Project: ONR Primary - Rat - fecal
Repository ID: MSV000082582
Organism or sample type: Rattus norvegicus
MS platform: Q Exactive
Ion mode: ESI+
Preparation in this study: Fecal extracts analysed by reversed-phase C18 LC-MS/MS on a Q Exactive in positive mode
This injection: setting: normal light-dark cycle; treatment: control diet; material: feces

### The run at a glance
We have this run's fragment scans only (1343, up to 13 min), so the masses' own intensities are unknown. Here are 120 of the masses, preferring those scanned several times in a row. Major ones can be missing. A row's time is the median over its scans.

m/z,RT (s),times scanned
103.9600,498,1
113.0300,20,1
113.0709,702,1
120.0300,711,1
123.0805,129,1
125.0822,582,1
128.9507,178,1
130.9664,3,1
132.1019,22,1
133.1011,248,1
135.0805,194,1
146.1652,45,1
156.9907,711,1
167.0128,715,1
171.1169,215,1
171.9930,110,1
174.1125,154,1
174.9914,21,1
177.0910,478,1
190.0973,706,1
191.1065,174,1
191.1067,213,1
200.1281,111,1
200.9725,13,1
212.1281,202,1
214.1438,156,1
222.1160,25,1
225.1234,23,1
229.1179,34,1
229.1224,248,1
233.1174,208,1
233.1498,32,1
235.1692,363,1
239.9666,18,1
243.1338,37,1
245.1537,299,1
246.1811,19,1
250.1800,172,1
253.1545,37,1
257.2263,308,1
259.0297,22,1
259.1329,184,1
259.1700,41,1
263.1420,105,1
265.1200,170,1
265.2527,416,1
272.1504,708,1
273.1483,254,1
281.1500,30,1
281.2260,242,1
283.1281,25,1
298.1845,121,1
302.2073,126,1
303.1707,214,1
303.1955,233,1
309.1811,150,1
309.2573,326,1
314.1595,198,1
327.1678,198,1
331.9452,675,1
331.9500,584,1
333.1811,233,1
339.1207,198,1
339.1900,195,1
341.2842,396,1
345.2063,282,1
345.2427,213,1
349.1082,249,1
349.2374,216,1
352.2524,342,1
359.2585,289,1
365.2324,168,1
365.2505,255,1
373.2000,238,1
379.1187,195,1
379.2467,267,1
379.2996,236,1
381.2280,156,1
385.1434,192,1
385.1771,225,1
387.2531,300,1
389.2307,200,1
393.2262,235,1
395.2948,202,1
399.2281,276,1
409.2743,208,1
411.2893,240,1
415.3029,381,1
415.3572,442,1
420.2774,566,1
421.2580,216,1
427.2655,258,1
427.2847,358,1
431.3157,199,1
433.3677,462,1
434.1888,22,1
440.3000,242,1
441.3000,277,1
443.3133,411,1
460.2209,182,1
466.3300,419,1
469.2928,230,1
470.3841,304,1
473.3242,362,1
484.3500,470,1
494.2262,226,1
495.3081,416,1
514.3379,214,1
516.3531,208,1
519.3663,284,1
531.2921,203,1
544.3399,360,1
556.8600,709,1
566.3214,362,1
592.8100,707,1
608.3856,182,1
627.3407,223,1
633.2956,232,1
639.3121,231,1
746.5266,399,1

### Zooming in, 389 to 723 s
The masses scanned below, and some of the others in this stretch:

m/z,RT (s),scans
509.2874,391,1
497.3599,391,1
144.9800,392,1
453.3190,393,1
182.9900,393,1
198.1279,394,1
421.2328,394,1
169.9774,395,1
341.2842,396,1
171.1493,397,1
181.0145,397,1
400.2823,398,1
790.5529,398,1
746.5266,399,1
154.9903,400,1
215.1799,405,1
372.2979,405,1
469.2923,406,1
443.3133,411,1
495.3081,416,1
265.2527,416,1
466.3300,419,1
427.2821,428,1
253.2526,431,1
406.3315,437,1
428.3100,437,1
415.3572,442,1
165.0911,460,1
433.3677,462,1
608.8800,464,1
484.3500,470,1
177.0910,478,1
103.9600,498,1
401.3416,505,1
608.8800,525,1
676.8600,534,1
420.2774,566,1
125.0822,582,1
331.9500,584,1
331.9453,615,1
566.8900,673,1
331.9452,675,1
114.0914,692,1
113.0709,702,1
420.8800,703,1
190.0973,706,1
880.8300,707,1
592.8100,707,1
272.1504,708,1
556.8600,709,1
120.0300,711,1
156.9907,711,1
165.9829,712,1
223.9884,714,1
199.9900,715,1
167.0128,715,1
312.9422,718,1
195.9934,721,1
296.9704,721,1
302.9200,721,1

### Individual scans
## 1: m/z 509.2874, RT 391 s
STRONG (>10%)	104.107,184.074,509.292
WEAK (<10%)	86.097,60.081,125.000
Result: Ion formula probably C29H42NaO6+. This ion alone may not settle the call. Much of the strong signal is not assigned to this ion.

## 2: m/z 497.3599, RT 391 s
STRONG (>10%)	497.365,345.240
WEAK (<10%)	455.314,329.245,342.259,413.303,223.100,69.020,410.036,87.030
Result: Mass differences fit C3H6 to 455.314.

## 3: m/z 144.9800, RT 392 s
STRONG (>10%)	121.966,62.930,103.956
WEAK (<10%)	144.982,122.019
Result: Likely inorganic or metal-containing ion.

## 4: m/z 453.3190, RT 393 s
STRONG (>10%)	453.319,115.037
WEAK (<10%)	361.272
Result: Likely formula C24H46O6 ([M+Na]+, ion C24H46NaO6+).
Peaks: 115.037 C3H8NaO3+ | 361.272 C21H38NaO3+ | 453.319 precursor

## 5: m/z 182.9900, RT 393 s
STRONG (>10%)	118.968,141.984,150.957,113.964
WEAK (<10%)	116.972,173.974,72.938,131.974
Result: Likely inorganic or metal-containing ion.

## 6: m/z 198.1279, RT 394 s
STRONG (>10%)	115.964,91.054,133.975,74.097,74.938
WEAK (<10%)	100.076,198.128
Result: Ion formula C14H16N+; adduct and structure open. Much of the strong signal is not assigned to this ion.

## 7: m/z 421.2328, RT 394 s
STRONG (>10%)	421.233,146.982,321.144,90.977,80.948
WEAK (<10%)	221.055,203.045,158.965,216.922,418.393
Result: Likely Tri(butoxyethyl)phosphate, CCCCOCCOP(=O)(OCCOCCCC)OCCOCCCC (C18H39O7P, [M+Na]+). Likely class: Organic phosphoric acids and derivatives.
Possible structures for C18H39O7P [M+Na]+ (probability): Tri(butoxyethyl)phosphate, CCCCOCCOP(=O)(OCCOCCCC)OCCOCCCC: 87% | something else: 13%
Peaks: 146.982 C2H5NaO4P+ | 203.045 C6H13NaO4P+ | 221.055 C6H15NaO5P+ | 321.144 C12H27NaO6P+ | 421.233 precursor

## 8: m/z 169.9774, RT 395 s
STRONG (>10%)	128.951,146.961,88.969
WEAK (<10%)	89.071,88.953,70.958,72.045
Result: Likely inorganic or metal-containing ion.

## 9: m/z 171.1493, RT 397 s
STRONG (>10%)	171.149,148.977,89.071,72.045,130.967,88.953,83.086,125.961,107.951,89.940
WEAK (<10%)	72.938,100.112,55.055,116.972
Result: Ion formula probably C9H19N2O+.

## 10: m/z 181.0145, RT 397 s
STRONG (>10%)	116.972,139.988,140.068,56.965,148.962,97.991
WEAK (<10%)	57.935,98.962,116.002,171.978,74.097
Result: Likely inorganic or metal-containing ion.

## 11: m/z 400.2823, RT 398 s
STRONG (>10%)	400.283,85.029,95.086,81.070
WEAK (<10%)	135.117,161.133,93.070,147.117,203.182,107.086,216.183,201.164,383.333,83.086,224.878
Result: Likely formula C23H39NO3 ([M+Na]+, ion C23H39NNaO3+). Likely class: Benzene and substituted derivatives. This ion alone may not settle the call.
Peaks: 81.070 C6H9+ | 83.086 C6H11+ | 85.029 C4H5O2+ | 93.070 C7H9+ | 95.086 C7H11+ | 107.086 C8H11+ | 135.117 C10H15+ | 147.117 C11H15+ | 161.133 C12H17+ | 201.164 C15H21+ | 400.283 precursor

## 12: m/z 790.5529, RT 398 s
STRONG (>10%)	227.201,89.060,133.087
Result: Likely CCCCCCCCCCCC(=O)OCCOCCOCCOCCOCCOCCOCCOCCOCCOCCOCCOCCOCCO or a close isomer (C38H76O15, [M+NH4]+). Likely class: Fatty Acyls.
Peaks: 89.060 C4H9O2+ | 133.087 C6H13O3+ | 227.201 C14H27O2+

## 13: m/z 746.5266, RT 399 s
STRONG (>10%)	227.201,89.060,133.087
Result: Likely CCCCCCCCCCCC(=O)OCCOCCOCCOCCOCCOCCOCCOCCOCCOCCOCCOCCO or a close isomer (C36H72O14, [M+NH4]+). Likely class: Fatty Acyls.
Peaks: 89.060 C4H9O2+ | 133.087 C6H13O3+ | 227.201 C14H27O2+

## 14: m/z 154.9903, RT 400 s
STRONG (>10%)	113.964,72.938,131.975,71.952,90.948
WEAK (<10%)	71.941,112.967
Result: Likely inorganic or metal-containing ion.

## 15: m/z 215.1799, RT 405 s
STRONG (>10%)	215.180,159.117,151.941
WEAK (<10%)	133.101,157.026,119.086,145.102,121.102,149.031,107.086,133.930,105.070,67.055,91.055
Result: Ion formula probably C16H23+. A better scan would help confirm this.
Peaks: 67.055 C5H7+ | 91.055 C7H7+ | 105.070 C8H9+ | 107.086 C8H11+ | 119.086 C9H11+ | 121.102 C9H13+ | 133.101 C10H13+ | 145.102 C11H13+ | 159.117 C12H15+ | 215.180 precursor

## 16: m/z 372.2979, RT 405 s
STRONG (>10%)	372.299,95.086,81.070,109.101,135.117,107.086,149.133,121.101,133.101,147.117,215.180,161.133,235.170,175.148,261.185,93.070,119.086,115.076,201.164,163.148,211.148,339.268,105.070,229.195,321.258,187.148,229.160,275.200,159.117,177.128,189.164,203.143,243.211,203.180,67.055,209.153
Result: Ion formula probably C25H39O2+. What was isolated is the M+1 isotope of that ion.

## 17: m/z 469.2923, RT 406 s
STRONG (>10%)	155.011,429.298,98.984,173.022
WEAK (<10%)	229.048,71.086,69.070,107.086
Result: A weak lead: LPG O-16:1, C22H45O8P, [M+H]+.
Peaks: 69.070 C5H9+ | 71.086 C5H11+ | 98.984 H4O4P+ | 107.086 C8H11+ | 155.011 C3H8O5P+ | 173.022 C3H10O6P+ | 229.048 C6H14O7P+

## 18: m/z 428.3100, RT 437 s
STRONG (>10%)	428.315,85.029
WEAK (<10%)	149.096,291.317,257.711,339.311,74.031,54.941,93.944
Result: Low-mass fragments fit 149.096 C10H13O+, 85.029 C4H5O2+.

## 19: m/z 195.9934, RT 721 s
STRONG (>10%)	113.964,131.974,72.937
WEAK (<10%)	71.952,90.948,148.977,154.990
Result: Likely inorganic or metal-containing ion.

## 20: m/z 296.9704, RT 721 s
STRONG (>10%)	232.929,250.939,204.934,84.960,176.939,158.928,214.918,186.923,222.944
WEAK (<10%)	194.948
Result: Likely inorganic or metal-containing ion.

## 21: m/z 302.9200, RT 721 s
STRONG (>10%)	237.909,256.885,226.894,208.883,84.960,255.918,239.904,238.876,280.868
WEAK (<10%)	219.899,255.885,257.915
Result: Likely inorganic or metal-containing ion.

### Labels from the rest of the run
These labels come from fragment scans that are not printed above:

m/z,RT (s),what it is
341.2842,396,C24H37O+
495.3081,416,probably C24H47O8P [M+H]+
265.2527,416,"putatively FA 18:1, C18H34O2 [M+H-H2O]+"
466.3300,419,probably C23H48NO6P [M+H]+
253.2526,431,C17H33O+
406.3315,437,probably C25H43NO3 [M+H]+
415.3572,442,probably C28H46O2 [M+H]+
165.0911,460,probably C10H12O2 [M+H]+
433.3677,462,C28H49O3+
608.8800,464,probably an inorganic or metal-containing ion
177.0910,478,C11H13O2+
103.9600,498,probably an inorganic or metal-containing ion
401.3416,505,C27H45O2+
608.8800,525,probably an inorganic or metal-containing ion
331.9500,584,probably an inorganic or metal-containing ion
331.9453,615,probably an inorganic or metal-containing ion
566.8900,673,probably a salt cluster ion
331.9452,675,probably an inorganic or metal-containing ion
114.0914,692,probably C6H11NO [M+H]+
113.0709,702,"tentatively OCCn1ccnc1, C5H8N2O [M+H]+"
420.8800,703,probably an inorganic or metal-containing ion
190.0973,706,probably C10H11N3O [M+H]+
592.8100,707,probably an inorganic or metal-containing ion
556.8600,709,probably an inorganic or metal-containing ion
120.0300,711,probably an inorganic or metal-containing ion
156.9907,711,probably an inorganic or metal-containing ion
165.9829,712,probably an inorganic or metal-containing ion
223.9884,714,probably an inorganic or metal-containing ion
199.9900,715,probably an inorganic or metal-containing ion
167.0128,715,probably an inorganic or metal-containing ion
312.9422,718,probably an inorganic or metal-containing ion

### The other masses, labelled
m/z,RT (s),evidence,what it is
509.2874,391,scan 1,tentatively C29H42NaO6+ (the spectrum may be mixed)
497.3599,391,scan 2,unknown
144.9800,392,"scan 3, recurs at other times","probably an inorganic or metal-containing ion (perhaps background, or a peak's tail)"
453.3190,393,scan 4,probably C24H46O6 [M+Na]+
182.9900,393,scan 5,probably an inorganic or metal-containing ion
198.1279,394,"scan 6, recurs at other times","probably C14H16N+ (the spectrum may be mixed) (perhaps background, or a peak's tail)"
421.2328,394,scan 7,"likely Tri(butoxyethyl)phosphate, C18H39O7P [M+Na]+, usually a lab contaminant"
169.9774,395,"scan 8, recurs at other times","probably an inorganic or metal-containing ion (perhaps background, or a peak's tail)"
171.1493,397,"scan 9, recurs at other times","tentatively C9H19N2O+ (perhaps background, or a peak's tail)"
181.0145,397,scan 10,probably an inorganic or metal-containing ion
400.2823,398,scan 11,probably C23H39NO3 [M+Na]+
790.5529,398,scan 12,"likely CCCCCCCCCCCC(=O)OCCOCCOCCOCCOCCOCCOCCOCCOCCOCCOCCOCCOCCO or an isomer, C38H76O15 [M+NH4]+, usually a lab contaminant"
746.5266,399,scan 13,"likely CCCCCCCCCCCC(=O)OCCOCCOCCOCCOCCOCCOCCOCCOCCOCCOCCOCCO or an isomer, C36H72O14 [M+NH4]+, usually a lab contaminant"
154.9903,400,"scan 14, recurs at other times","probably an inorganic or metal-containing ion (perhaps background, or a peak's tail)"
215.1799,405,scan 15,tentatively C16H23+
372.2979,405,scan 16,perhaps an isotope peak of C25H39O2+
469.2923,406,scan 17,"tentatively LPG O-16:1, C22H45O8P [M+H]+"
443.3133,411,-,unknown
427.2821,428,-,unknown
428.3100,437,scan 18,unknown
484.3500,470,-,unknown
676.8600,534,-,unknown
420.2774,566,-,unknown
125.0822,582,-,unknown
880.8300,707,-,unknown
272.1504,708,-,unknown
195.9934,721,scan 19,probably an inorganic or metal-containing ion
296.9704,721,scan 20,probably an inorganic or metal-containing ion
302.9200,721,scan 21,probably an inorganic or metal-containing ion